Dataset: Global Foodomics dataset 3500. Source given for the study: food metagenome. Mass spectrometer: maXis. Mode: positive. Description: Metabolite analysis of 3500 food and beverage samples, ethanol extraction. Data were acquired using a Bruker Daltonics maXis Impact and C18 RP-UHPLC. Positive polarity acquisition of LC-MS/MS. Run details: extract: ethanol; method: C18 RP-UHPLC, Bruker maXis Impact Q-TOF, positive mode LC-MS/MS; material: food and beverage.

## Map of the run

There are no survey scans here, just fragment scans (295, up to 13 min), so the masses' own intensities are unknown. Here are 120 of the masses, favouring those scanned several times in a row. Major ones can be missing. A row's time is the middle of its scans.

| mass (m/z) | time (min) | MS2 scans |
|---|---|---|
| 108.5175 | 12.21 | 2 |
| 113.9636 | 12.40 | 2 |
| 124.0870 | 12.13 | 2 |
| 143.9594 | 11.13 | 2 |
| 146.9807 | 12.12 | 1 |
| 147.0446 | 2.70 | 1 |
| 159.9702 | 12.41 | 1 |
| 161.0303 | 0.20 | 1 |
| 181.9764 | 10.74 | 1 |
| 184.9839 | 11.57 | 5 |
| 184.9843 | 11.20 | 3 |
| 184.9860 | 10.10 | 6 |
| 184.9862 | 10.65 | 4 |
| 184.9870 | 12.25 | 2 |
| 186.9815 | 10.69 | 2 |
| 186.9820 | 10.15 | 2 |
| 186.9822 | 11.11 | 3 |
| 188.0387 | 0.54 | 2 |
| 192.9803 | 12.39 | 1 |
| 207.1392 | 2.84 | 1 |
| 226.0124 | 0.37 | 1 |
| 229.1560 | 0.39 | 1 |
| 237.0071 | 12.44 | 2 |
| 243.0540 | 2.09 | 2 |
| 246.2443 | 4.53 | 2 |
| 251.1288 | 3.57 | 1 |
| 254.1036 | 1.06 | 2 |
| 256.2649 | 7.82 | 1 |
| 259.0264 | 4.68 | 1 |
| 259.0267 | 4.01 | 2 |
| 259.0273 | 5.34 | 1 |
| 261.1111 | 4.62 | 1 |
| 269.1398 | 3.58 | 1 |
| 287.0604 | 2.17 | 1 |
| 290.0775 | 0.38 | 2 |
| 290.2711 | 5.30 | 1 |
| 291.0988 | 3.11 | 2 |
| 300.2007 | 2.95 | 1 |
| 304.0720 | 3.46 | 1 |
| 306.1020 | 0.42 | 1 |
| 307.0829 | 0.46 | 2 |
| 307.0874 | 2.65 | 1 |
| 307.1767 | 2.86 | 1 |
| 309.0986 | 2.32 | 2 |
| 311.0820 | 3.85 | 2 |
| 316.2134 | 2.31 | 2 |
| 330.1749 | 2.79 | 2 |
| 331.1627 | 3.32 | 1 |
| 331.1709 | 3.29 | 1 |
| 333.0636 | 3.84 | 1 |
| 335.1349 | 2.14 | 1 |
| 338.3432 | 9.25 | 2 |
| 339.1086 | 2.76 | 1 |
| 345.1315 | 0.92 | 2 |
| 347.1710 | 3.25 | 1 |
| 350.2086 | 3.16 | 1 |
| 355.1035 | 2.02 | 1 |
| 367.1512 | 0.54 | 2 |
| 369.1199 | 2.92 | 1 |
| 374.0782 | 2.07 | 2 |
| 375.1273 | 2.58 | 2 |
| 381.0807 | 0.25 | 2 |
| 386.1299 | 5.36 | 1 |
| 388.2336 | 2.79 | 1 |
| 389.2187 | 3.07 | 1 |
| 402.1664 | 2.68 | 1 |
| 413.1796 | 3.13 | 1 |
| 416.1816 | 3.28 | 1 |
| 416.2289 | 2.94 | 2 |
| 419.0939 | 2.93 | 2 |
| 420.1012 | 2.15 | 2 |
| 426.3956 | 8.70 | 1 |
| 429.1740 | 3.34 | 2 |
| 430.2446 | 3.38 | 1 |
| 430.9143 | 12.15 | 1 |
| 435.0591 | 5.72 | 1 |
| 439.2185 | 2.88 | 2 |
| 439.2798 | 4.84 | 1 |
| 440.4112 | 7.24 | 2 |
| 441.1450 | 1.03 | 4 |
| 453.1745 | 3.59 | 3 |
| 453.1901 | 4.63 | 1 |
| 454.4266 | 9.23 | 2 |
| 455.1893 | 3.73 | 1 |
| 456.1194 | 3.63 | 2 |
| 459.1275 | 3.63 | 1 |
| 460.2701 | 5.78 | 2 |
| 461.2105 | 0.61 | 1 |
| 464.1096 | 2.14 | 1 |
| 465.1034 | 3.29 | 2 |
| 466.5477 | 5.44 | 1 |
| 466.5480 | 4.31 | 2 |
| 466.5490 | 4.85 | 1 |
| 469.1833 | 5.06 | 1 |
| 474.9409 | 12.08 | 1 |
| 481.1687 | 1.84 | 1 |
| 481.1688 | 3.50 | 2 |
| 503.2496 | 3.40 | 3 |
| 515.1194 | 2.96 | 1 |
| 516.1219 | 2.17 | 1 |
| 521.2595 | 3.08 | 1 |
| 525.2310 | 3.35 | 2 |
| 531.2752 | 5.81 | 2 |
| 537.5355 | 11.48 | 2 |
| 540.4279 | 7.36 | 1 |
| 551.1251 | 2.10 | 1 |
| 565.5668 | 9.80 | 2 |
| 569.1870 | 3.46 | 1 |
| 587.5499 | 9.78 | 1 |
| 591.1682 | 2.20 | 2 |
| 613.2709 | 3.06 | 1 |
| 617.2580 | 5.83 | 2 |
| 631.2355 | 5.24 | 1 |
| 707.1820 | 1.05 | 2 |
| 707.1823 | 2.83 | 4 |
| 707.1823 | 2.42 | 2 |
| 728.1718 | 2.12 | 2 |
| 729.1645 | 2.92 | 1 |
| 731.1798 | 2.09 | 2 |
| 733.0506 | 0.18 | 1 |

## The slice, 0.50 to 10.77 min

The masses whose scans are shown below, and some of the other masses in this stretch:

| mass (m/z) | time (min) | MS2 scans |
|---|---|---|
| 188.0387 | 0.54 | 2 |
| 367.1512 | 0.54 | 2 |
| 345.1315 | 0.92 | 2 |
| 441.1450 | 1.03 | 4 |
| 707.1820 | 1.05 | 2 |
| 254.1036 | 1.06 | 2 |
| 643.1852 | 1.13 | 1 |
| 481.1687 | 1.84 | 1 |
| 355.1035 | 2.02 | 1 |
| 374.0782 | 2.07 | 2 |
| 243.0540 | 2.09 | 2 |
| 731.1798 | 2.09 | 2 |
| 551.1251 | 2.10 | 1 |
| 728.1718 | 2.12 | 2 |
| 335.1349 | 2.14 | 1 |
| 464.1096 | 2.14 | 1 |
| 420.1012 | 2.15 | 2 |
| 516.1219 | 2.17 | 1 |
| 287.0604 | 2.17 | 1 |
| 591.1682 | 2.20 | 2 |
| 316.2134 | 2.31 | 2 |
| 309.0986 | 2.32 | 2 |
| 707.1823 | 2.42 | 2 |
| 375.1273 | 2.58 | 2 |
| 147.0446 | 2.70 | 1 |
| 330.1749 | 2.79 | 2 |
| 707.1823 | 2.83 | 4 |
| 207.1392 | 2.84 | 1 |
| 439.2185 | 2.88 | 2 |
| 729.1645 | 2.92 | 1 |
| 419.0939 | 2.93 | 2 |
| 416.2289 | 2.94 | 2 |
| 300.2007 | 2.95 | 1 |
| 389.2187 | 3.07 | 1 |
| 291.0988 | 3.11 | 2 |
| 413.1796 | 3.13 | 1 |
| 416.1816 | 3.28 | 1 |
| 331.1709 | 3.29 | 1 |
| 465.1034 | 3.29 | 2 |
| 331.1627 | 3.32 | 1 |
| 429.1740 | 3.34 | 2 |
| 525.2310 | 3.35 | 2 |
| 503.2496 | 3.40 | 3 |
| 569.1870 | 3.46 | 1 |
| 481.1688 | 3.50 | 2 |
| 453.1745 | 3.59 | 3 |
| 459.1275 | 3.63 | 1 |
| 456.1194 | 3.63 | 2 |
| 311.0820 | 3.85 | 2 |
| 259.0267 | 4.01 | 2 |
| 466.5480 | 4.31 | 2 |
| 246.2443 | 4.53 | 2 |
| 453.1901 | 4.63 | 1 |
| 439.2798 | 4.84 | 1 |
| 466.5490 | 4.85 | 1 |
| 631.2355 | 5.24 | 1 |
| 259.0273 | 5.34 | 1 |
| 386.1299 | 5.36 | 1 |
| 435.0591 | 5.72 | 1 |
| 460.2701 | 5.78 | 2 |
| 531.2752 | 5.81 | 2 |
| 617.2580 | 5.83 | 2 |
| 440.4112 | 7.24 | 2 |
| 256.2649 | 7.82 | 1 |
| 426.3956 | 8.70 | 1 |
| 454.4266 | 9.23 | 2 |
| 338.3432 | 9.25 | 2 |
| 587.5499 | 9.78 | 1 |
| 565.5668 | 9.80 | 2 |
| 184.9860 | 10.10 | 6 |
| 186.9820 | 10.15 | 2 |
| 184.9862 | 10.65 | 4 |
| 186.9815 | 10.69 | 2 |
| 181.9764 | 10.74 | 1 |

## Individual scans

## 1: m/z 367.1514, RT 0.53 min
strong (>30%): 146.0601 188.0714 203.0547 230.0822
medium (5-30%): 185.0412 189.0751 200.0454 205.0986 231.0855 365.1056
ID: Ion C17H23N2O7+, likely [M+H]+ of C17H22N2O7; structure open. (p = 0.95).
Peak formulas, by exact mass: 146.0601 = C9H8NO+; 185.0412 = C3H9N2O7+; 188.0714 = C11H10NO2+; 203.0547 = C8H11O6+; 205.0986 = C11H13N2O2+; 230.0822 = C13H12NO3+
Ranked candidates for C17H22N2O7 [M+H]+: 29% Tryptophan 2-C-mannoside, NC(Cc1c(C2OC(CO)C(O)C(O)C2O)[nH]c2ccccc12)C(=O)O; 9% 1-beta-D-Glucopyranosyl-L-tryptophan, NC(Cc1cn(C2OC(CO)C(O)C(O)C2O)c2ccccc12)C(=O)O; 4% NC(Cc1c[nH]c2ccccc12)C(=O)OC1C(O)OC(CO)C(O)C1O; 58% something else

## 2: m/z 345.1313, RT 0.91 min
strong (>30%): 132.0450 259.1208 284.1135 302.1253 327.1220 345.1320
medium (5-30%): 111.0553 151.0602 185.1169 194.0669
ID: Losses from the precursor: H2O to 327.1220, HNCO to 302.1253. By mass alone: 111.0553 C5H7N2O+. Ranked ion formulas (unconfirmed): C15H17N6O4+, score 0.08. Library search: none.

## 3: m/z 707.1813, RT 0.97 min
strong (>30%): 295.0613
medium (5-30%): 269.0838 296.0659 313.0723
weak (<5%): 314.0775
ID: [M+H]+ of C32H34O18; best candidate, uncertain: O=C(OC1CC(O)(C(=O)O)CC(O)C1O)C1=Cc2cc(O)c(O)cc2C(c2ccc(O)c(O)c2)C1C(=O)OC1CC(O)(C(=O)O)CC(O)C1O. (p = 0.51). Class: Aryltetralin lignans.
Peak formulas, by exact mass: 295.0613 = C17H11O5+; 313.0723 = C17H13O6+
Ranked candidates for C32H34O18 [M+H]+: 51% O=C(OC1CC(O)(C(=O)O)CC(O)C1O)C1=Cc2cc(O)c(O)cc2C(c2ccc(O)c(O)c2)C1C(=O)OC1CC(O)(C(=O)O)CC(O)C1O; 4% O=C(C=Cc1cc(O)c2c(c1)C(c1ccc(O)c(O)c1)C(C(=O)OC1CC(O)(C(=O)O)CC(O)C1O)O2)OC1CC(O)(C(=O)O)CC(O)C1O; 4% O=C(C=Cc1ccc(O)c2c1C(C(=O)OC1CC(O)(C(=O)O)CC(O)C1O)C(c1ccc(O)c(O)c1)O2)OC1CC(O)(C(=O)O)CC(O)C1O; 3% O=C(C=Cc1cc(O)c2c(c1)C(C(=O)OC1CC(O)(C(=O)O)CC(O)C1O)C(c1ccc(O)c(O)c1)O2)OC1CC(O)(C(=O)O)CC(O)C1O; 38% something else

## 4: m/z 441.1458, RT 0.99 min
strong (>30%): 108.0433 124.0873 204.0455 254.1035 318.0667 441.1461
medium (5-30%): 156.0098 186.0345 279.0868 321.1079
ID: Likely Cc1cc(C)nc(NS(=O)(=O)c2ccc(NC3OC(CO)C(O)C(O)C3O)cc2)n1 (C18H24N4O7S, [M+H]+). (p = 0.75). Class: Benzene and substituted derivatives.
Peak formulas, by exact mass: 108.0433 = C4H4N4+•; 124.0873 = C6H10N3+ (piece *Nc1nc(C)cc(C)n1); 254.1035 = C12H16NO5+ (piece *c1ccc(NC2OC(CO)C(O)C(O)C2O)cc1); 279.0868 = C14H15O6+; 318.0667 = C12H16NO7S+ (piece *S(=O)(=O)c1ccc(NC2OC(CO)C(O)C(O)C2O)cc1); 321.1079 = C15H17N2O6+; 441.1461 = C18H25N4O7S+ precursor
Ranked candidates for C18H24N4O7S [M+H]+: 75% Cc1cc(C)nc(NS(=O)(=O)c2ccc(NC3OC(CO)C(O)C(O)C3O)cc2)n1; 25% something else

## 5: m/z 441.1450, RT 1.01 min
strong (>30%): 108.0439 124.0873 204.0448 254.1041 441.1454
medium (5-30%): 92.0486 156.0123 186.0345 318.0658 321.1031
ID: Likely Cc1cc(C)nc(NS(=O)(=O)c2ccc(NC3OC(CO)C(O)C(O)C3O)cc2)n1 (C18H24N4O7S, [M+H]+). (p = 0.77). Class: Benzene and substituted derivatives.
Peak formulas, by exact mass: 108.0439 = C6H6NO+; 124.0873 = C6H10N3+ (piece *Nc1nc(C)cc(C)n1); 156.0123 = C6H6NO2S+; 254.1041 = C12H16NO5+ (piece *c1ccc(NC2OC(CO)C(O)C(O)C2O)cc1); 318.0658 = C12H16NO7S+ (piece *S(=O)(=O)c1ccc(NC2OC(CO)C(O)C(O)C2O)cc1); 441.1454 = C18H25N4O7S+ precursor
Ranked candidates for C18H24N4O7S [M+H]+: 77% Cc1cc(C)nc(NS(=O)(=O)c2ccc(NC3OC(CO)C(O)C(O)C3O)cc2)n1; 23% something else

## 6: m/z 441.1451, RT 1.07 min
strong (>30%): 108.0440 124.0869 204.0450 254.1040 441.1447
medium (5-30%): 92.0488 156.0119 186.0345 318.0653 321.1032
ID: Likely Cc1cc(C)nc(NS(=O)(=O)c2ccc(NC3OC(CO)C(O)C(O)C3O)cc2)n1 (C18H24N4O7S, [M+H]+). (p = 0.77). Class: Benzene and substituted derivatives.
Peak formulas, by exact mass: 108.0440 = C6H6NO+; 124.0869 = C6H10N3+ (piece *Nc1nc(C)cc(C)n1); 156.0119 = C6H6NO2S+; 254.1040 = C12H16NO5+ (piece *c1ccc(NC2OC(CO)C(O)C(O)C2O)cc1); 318.0653 = C12H16NO7S+ (piece *S(=O)(=O)c1ccc(NC2OC(CO)C(O)C(O)C2O)cc1); 441.1447 = C18H25N4O7S+ precursor
Ranked candidates for C18H24N4O7S [M+H]+: 77% Cc1cc(C)nc(NS(=O)(=O)c2ccc(NC3OC(CO)C(O)C(O)C3O)cc2)n1; 23% something else

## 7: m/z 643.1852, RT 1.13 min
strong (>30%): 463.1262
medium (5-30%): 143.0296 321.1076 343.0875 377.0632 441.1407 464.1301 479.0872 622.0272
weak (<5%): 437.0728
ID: Ranked ion formulas (unconfirmed): C20H39N2O19S+, score 0.11. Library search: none.

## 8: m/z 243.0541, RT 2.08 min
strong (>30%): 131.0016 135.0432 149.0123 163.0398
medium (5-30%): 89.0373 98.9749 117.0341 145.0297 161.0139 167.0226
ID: Likely calcium adduct ion: CaC7H13N3O4+. (p = 0.68)

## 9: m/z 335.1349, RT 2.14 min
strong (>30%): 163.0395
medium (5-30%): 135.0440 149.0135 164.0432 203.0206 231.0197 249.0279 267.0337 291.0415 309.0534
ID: Ranked ion formulas (unconfirmed): C15H19N4O5+, score 0.13. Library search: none.

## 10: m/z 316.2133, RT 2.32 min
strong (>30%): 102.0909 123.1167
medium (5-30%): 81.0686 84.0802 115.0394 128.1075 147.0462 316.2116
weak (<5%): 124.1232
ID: Ion C16H30NO5+, likely [M+H]+ of C16H29NO5; structure open. (p = 0.90). Class: Fatty Acyls.
Peak formulas, by exact mass: 84.0802 = C5H10N+; 102.0909 = C5H12NO+; 115.0394 = C5H7O3+; 123.1167 = C9H15+; 128.1075 = C7H14NO+; 316.2116 = C16H30NO5+ precursor
Ranked candidates for C16H29NO5 [M+H]+: 11% COC(=O)CCC(=O)OCCN1C(C)(C)CC(O)CC1(C)C; 3% CC1(C)CC(OC(=O)CCCC(=O)O)CC(C)(C)N1CCO (in silico); 3% COC(=O)CCC(=O)OC1CC(C)(C)N(CCO)C(C)(C)C1 (in silico); 83% something else

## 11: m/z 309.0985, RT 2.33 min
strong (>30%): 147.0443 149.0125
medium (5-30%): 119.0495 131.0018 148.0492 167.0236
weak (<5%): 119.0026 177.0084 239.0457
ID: Tentative composition C15H17O7+. (p = 0.78). Class: Cinnamic acids and derivatives.
Peak formulas, by exact mass: 119.0495 = C8H7O+; 147.0443 = C9H7O2+

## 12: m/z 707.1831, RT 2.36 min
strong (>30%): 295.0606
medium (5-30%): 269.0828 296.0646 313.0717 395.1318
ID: [M+H]+ of C32H34O18; best candidate, uncertain: O=C(OC1CC(O)(C(=O)O)CC(O)C1O)C1=Cc2cc(O)c(O)cc2C(c2ccc(O)c(O)c2)C1C(=O)OC1CC(O)(C(=O)O)CC(O)C1O. (p = 0.50). Class: Aryltetralin lignans.
Peak formulas, by exact mass: 269.0828 = C16H13O4+; 295.0606 = C17H11O5+; 313.0717 = C17H13O6+
Ranked candidates for C32H34O18 [M+H]+: 50% O=C(OC1CC(O)(C(=O)O)CC(O)C1O)C1=Cc2cc(O)c(O)cc2C(c2ccc(O)c(O)c2)C1C(=O)OC1CC(O)(C(=O)O)CC(O)C1O; 4% O=C(C=Cc1cc(O)c2c(c1)C(c1ccc(O)c(O)c1)C(C(=O)OC1CC(O)(C(=O)O)CC(O)C1O)O2)OC1CC(O)(C(=O)O)CC(O)C1O; 4% O=C(C=Cc1ccc(O)c2c1C(C(=O)OC1CC(O)(C(=O)O)CC(O)C1O)C(c1ccc(O)c(O)c1)O2)OC1CC(O)(C(=O)O)CC(O)C1O; 3% O=C(C=Cc1cc(O)c2c(c1)C(C(=O)OC1CC(O)(C(=O)O)CC(O)C1O)C(c1ccc(O)c(O)c1)O2)OC1CC(O)(C(=O)O)CC(O)C1O; 39% something else

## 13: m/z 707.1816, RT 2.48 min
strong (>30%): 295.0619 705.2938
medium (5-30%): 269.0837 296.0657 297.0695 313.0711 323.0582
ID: Ion C32H35O18+, likely [M+H]+ of C32H34O18; structure open. (p = 0.84). Class: Aryltetralin lignans.
Peak formulas, by exact mass: 295.0619 = C17H11O5+; 313.0711 = C17H13O6+
Ranked candidates for C32H34O18 [M+H]+: 50% O=C(OC1CC(O)(C(=O)O)CC(O)C1O)C1=Cc2cc(O)c(O)cc2C(c2ccc(O)c(O)c2)C1C(=O)OC1CC(O)(C(=O)O)CC(O)C1O; 4% O=C(C=Cc1cc(O)c2c(c1)C(c1ccc(O)c(O)c1)C(C(=O)OC1CC(O)(C(=O)O)CC(O)C1O)O2)OC1CC(O)(C(=O)O)CC(O)C1O; 4% O=C(C=Cc1ccc(O)c2c1C(C(=O)OC1CC(O)(C(=O)O)CC(O)C1O)C(c1ccc(O)c(O)c1)O2)OC1CC(O)(C(=O)O)CC(O)C1O; 3% O=C(C=Cc1cc(O)c2c(c1)C(C(=O)OC1CC(O)(C(=O)O)CC(O)C1O)C(c1ccc(O)c(O)c1)O2)OC1CC(O)(C(=O)O)CC(O)C1O; 39% something else

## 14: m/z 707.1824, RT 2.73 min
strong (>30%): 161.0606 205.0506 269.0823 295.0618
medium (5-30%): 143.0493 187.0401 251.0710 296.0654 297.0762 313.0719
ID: Tentative composition C32H35O18+. (p = 0.72).
Peak formulas, by exact mass: 143.0493 = C10H7O+; 161.0606 = C10H9O2+; 187.0401 = C11H7O3+; 205.0506 = C11H9O4+; 251.0710 = C16H11O3+; 269.0823 = C16H13O4+; 295.0618 = C17H11O5+; 297.0762 = C17H13O5+; 313.0719 = C17H13O6+

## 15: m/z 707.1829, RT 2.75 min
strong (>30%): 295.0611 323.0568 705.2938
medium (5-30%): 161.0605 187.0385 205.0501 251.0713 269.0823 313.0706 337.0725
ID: Ion C32H35O18+, likely [M+H]+ of C32H34O18; structure open. (p = 0.76).
Peak formulas, by exact mass: 161.0605 = C10H9O2+; 205.0501 = C11H9O4+; 251.0713 = C16H11O3+; 269.0823 = C16H13O4+; 295.0611 = C17H11O5+; 313.0706 = C17H13O6+; 323.0568 = C18H11O6+; 337.0725 = C19H13O6+
Ranked candidates for C32H34O18 [M+H]+: 29% O=C(OC1CC(O)(C(=O)O)CC(O)C1O)C1=Cc2cc(O)c(O)cc2C(c2ccc(O)c(O)c2)C1C(=O)OC1CC(O)(C(=O)O)CC(O)C1O; 12% O=C(C=Cc1cc(O)c2c(c1)C(C(=O)OC1CC(O)(C(=O)O)CC(O)C1O)C(c1ccc(O)c(O)c1)O2)OC1CC(O)(C(=O)O)CC(O)C1O; 5% O=C(C=Cc1ccc(O)c2c1C(C(=O)OC1CC(O)(C(=O)O)CC(O)C1O)C(c1ccc(O)c(O)c1)O2)OC1CC(O)(C(=O)O)CC(O)C1O; 4% O=C(C=Cc1cc(O)c2c(c1)C(c1ccc(O)c(O)c1)C(C(=O)OC1CC(O)(C(=O)O)CC(O)C1O)O2)OC1CC(O)(C(=O)O)CC(O)C1O; 50% something else

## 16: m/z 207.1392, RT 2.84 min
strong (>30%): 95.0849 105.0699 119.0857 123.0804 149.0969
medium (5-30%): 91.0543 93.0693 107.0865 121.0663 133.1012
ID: Ion C13H19O2+, likely [M+H]+ of C13H18O2; structure open. (p = 0.81).
Peak formulas, by exact mass: 91.0543 = C7H7+; 93.0693 = C7H9+; 95.0849 = C7H11+; 105.0699 = C8H9+; 107.0865 = C8H11+; 119.0857 = C9H11+ (C4H8O2 lost); 123.0804 = C8H11O+ (C5H8O lost); 133.1012 = C10H13+ (C3H6O2 lost); 149.0969 = C10H13O+ (C3H6O lost)
Ranked candidates for C13H18O2 [M+H]+: 6% 4-Oxo-b-ionone, CC(=O)C=CC1=C(C)C(=O)CCC1(C)C; 4% 3,5,5-trimethyl-4-[(E)-3-oxobut-1-enyl]cyclohex-3-en-1-one, CC(=O)C=CC1=C(C)CC(=O)CC1(C)C; 90% something else

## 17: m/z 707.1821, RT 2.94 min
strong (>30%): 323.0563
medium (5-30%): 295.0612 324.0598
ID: Tentative composition C32H35O18+. (p = 0.80).
Peak formulas, by exact mass: 295.0612 = C17H11O5+; 323.0563 = C18H11O6+

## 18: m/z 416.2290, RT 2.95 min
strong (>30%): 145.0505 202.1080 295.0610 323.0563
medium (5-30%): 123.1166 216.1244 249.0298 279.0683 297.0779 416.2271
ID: Ion formula C20H34NO8+; adduct and structure open. A better scan would help confirm this. Some main peaks are unassigned, so the spectrum may be mixed.

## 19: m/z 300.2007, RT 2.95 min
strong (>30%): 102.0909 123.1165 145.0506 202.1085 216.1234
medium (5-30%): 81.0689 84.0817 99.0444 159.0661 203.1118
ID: Likely magnesium adduct ion: MgC12H31NO4Na+. (p = 0.56)

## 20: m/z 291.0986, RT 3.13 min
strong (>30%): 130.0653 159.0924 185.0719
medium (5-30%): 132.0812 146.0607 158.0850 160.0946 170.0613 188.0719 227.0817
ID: [M+H]+ of C14H14N2O5; best candidate, uncertain: Malonyltryptophan, O=C(O)CC(=O)NC(Cc1c[nH]c2ccccc12)C(=O)O. (p = 0.66). Class: Carboxylic acids and derivatives.
Peak formulas, by exact mass: 130.0653 = C9H8N+; 132.0812 = C9H10N+; 146.0607 = C9H8NO+; 158.0850 = C10H10N2+•; 159.0924 = C10H11N2+; 170.0613 = C11H8NO+; 185.0719 = C11H9N2O+; 188.0719 = C11H10NO2+; 227.0817 = C13H11N2O2+ (CH2O2 + H2O lost)
Ranked candidates for C14H14N2O5 [M+H]+: 66% Malonyltryptophan, O=C(O)CC(=O)NC(Cc1c[nH]c2ccccc12)C(=O)O; 34% something else

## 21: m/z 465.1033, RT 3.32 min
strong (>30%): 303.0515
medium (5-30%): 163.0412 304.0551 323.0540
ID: Ion formula C21H21O12+; adduct and structure open. (p = 0.97). Class: Flavonoids. A better scan would help confirm this.
Peak formulas, by exact mass: 303.0515 = C15H11O7+

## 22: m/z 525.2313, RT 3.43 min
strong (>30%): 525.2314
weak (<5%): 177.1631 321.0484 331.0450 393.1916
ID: Ion formula C24H38NaO11+; adduct and structure open. A better scan would help confirm this.

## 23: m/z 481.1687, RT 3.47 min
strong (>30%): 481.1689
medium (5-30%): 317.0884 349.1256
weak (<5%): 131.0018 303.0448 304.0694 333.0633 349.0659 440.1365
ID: Tentatively Gein, C=CCc1ccc(OC2OC(COC3OCC(O)C(O)C3O)C(O)C(O)C2O)c(OC)c1 or a related isomer (C21H30O11, [M+Na]+). A better scan would help confirm this. (p = 0.51).
Peak formulas, by exact mass: 317.0884 = C13H17O9+; 349.1256 = C16H22NaO7+; 481.1689 = C21H30NaO11+ precursor
Ranked candidates for C21H30O11 [M+Na]+: 12% Gein, C=CCc1ccc(OC2OC(COC3OCC(O)C(O)C3O)C(O)C(O)C2O)c(OC)c1; 7% Eugenol O-[a-Arabinofuranosyl-(1->6)-b-glucopyranoside], C=CCc1ccc(OC2OC(COC3OC(CO)C(O)C3O)C(O)C(O)C2O)c(OC)c1; 7% 2-Methoxy-4-allylphenyl 6-O-apio-furanosyl-glucopyranoside, C=CCc1ccc(OC2OC(COC3OCC(O)(CO)C3O)C(O)C(O)C2O)c(OC)c1; 74% something else

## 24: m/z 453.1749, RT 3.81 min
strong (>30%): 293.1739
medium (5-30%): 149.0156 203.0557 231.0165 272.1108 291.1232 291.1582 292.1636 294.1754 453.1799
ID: Losses from the precursor: C6H10O5 to 291.1232. Ranked ion formulas (unconfirmed): C16H30N4O9P+, score 0.09. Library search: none.

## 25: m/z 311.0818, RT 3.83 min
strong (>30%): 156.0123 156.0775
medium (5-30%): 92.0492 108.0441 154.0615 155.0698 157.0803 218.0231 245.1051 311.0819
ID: Likely Sulfadimethoxine, COc1cc(NS(=O)(=O)c2ccc(N)cc2)nc(OC)n1 (C12H14N4O4S, [M+H]+). (p = 0.79). Class: Benzene and substituted derivatives.
Peak formulas, by exact mass: 92.0492 = C6H6N+ (piece *c1ccc(N)cc1); 108.0441 = C6H6NO+; 154.0615 = C6H8N3O2+ (piece *Nc1cc(OC)nc(OC)n1); 156.0123 = C6H6NO2S+ (piece *S(=O)(=O)c1ccc(N)cc1); 156.0775 = C6H10N3O2+ (piece *Nc1cc(OC)nc(OC)n1); 218.0231 = C6H8N3O4S+ (piece *S(=O)(=O)Nc1cc(OC)nc(OC)n1); 245.1051 = C12H13N4O2+ (H2O2S lost); 311.0819 = C12H15N4O4S+ precursor
Ranked candidates for C12H14N4O4S [M+H]+: 79% Sulfadimethoxine, COc1cc(NS(=O)(=O)c2ccc(N)cc2)nc(OC)n1; 9% sulphamoprine, COc1cc(OC)nc(NS(=O)(=O)c2ccc(N)cc2)n1; 5% Sulfadoxine, COc1ncnc(NS(=O)(=O)c2ccc(N)cc2)c1OC; 7% something else

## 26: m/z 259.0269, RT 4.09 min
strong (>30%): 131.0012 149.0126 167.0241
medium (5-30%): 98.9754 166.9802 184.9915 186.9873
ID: Likely metal adduct ion. (p = 0.82)

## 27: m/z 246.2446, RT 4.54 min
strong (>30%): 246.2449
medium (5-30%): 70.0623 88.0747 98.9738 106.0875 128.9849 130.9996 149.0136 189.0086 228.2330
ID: Ion formula C14H32NO2+; adduct and structure open. A better scan would help confirm this.

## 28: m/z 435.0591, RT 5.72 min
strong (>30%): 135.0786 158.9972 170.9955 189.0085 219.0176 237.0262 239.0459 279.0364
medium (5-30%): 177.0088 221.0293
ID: Likely metal adduct ion. (p = 0.52)

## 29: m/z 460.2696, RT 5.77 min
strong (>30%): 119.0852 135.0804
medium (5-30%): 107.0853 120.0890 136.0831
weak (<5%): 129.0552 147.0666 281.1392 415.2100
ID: By mass alone: 119.0852 C9H11+, 107.0853 C8H11+. No confident formula. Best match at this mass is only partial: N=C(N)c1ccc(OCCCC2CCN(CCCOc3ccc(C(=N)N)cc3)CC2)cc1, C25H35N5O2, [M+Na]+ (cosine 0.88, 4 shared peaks).

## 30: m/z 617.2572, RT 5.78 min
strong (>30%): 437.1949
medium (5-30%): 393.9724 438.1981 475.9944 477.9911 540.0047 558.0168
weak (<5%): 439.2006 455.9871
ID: Ion C30H42NaO12+, likely [M+Na]+ of C30H42O12; structure open. (p = 0.73).
Peak formulas, by exact mass: 437.1949 = C24H30NaO6+

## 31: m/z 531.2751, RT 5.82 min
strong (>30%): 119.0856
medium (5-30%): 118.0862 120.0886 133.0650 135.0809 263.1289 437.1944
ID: By mass alone: 119.0856 C9H11+, 118.0862 C5H12NO2+. No confident formula. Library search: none.

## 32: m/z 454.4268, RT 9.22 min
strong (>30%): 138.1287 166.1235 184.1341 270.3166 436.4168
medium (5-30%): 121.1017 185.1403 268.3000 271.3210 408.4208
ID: Tentatively 10-(octadecylamino)-10-oxodecanoic acid, CCCCCCCCCCCCCCCCCCNC(=O)CCCCCCCCC(=O)O or a related isomer (C28H55NO3, [M+H]+). (p = 0.68).
Peak formulas, by exact mass: 121.1017 = C9H13+; 138.1287 = C9H16N+; 166.1235 = C10H16NO+; 184.1341 = C10H18NO2+; 268.3000 = C18H38N+; 270.3166 = C18H40N+; 408.4208 = C27H54NO+ (CH2O2 lost); 436.4168 = C28H54NO2+ (H2O lost)

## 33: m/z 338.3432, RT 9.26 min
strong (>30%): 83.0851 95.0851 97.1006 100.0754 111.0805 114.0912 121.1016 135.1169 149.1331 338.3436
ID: Ion C22H44NO+, likely [M+H]+ of C22H43NO; structure open. (p = 0.97). Class: Fatty Acyls.
Peak formulas, by exact mass: 83.0851 = C6H11+; 95.0851 = C7H11+; 97.1006 = C7H13+; 100.0754 = C5H10NO+; 111.0805 = C7H11O+; 114.0912 = C6H12NO+; 121.1016 = C9H13+; 135.1169 = C10H15+; 149.1331 = C11H17+; 338.3436 = C22H44NO+ precursor

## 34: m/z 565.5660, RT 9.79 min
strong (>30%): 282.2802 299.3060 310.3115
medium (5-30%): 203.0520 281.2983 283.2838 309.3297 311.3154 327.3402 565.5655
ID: Tentative composition C36H73N2O2+. The call may need more than this one scan. (p = 0.83).
Peak formulas, by exact mass: 282.2802 = C18H36NO+; 299.3060 = C18H39N2O+; 310.3115 = C20H40NO+; 565.5655 = C36H73N2O2+ precursor
Ranked candidates for C36H72N2O2 [M+H]+: 11% N-[2-(hexadecanoylamino)ethyl]octadecanamide, CCCCCCCCCCCCCCCCCC(=O)NCCNC(=O)CCCCCCCCCCCCCCC; 5% CCCCCCCCCCCCCCCC(=O)NCCN(CC)C(=O)CCCCCCCCCCCCCCC (in silico); 84% something else

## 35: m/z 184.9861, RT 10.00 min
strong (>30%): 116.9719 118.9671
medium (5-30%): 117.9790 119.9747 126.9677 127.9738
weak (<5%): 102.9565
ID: Likely inorganic or metal-containing ion. (p = 0.80)

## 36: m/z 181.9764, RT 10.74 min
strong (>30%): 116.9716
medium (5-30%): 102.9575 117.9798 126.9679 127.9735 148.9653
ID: Likely inorganic or metal-containing ion. (p = 0.80)

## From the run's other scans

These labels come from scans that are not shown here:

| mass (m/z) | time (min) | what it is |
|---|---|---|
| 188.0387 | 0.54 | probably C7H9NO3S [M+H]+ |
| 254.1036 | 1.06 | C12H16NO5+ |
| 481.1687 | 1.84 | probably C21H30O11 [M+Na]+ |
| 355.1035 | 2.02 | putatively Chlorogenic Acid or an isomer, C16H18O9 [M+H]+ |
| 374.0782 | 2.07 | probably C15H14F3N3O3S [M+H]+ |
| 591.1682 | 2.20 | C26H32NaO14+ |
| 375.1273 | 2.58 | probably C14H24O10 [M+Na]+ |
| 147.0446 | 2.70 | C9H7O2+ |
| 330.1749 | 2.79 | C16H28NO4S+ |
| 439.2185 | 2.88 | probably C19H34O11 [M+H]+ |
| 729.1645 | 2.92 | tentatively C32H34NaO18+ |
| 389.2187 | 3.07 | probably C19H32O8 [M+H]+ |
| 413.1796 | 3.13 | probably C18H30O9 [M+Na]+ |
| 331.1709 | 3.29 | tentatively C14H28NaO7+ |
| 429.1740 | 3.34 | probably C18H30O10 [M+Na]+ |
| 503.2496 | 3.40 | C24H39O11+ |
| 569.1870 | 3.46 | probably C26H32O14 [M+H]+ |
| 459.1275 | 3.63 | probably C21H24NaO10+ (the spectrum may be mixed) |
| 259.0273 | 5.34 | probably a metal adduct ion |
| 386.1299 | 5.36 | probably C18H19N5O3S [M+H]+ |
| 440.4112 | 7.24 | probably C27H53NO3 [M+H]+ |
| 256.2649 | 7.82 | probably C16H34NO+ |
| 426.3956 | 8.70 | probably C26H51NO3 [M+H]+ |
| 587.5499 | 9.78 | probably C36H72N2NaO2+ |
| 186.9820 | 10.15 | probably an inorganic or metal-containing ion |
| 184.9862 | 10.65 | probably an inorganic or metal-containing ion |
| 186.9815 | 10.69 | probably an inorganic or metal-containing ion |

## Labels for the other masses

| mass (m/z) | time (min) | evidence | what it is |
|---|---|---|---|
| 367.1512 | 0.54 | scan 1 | probably C17H22N2O7 [M+H]+ |
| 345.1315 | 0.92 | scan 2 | unknown |
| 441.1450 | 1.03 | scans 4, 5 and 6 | likely Cc1cc(C)nc(NS(=O)(=O)c2ccc(NC3OC(CO)C(O)C(O)C3O)cc2)n1, C18H24N4O7S [M+H]+ |
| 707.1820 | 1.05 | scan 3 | tentatively O=C(OC1CC(O)(C(=O)O)CC(O)C1O)C1=Cc2cc(O)c(O)cc2C(c2ccc(O)c(O)c2)C1C(=O)OC1CC(O)(C(=O)O)CC(O)C1O, C32H34O18 [M+H]+ |
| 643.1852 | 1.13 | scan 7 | unknown |
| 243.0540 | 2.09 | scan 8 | probably a calcium adduct ion |
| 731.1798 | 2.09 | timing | probably [2M+Na]+ of the molecule that gives 355.1035 (putatively Chlorogenic Acid or an isomer) |
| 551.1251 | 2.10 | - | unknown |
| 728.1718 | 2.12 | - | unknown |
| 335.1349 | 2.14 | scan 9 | unknown |
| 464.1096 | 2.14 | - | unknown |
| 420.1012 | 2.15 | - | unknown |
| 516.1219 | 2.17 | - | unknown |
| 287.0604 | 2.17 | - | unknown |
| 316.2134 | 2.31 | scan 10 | probably C16H29NO5 [M+H]+ |
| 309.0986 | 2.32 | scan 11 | tentatively C15H17O7+ |
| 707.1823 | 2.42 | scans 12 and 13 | tentatively O=C(OC1CC(O)(C(=O)O)CC(O)C1O)C1=Cc2cc(O)c(O)cc2C(c2ccc(O)c(O)c2)C1C(=O)OC1CC(O)(C(=O)O)CC(O)C1O, C32H34O18 [M+H]+ |
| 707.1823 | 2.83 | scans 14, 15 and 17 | probably C32H34O18 [M+H]+ |
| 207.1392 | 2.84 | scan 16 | probably C13H18O2 [M+H]+ |
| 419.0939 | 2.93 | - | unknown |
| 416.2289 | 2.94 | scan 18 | probably C20H34NO8+ (the spectrum may be mixed) |
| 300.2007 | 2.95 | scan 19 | probably a magnesium adduct ion |
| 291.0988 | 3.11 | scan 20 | tentatively Malonyltryptophan, C14H14N2O5 [M+H]+ |
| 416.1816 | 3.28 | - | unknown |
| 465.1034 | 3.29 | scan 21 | probably C21H21O12+ |
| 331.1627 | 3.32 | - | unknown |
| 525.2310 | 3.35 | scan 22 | probably C24H38NaO11+ |
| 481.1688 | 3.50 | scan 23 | tentatively Gein or an isomer, C21H30O11 [M+Na]+ |
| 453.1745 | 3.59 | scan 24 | unknown |
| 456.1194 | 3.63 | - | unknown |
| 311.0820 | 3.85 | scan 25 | likely Sulfadimethoxine, C12H14N4O4S [M+H]+, often an added standard |
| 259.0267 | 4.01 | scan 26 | probably a metal adduct ion |
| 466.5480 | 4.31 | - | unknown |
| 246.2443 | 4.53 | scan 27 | probably C14H32NO2+ |
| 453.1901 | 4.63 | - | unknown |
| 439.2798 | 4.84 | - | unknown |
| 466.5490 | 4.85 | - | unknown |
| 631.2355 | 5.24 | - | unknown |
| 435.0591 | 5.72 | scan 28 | probably a metal adduct ion |
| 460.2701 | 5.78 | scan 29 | unknown |
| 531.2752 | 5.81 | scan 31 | unknown |
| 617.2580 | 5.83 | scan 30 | probably C30H42O12 [M+Na]+ |
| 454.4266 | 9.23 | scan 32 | tentatively 10-(octadecylamino)-10-oxodecanoic acid or an isomer, C28H55NO3 [M+H]+, usually a lab contaminant |
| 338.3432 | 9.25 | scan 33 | probably C22H43NO [M+H]+ |
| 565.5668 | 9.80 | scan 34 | tentatively C36H73N2O2+ |
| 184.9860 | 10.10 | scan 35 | probably an inorganic or metal-containing ion |
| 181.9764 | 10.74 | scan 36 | probably an inorganic or metal-containing ion |

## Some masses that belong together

- At 2.02 min, 2 masses probably come from one molecule, putatively Chlorogenic Acid or an isomer (C16H18O9): 355.1035 [M+H]+ and 731.1798 [2M+Na]+.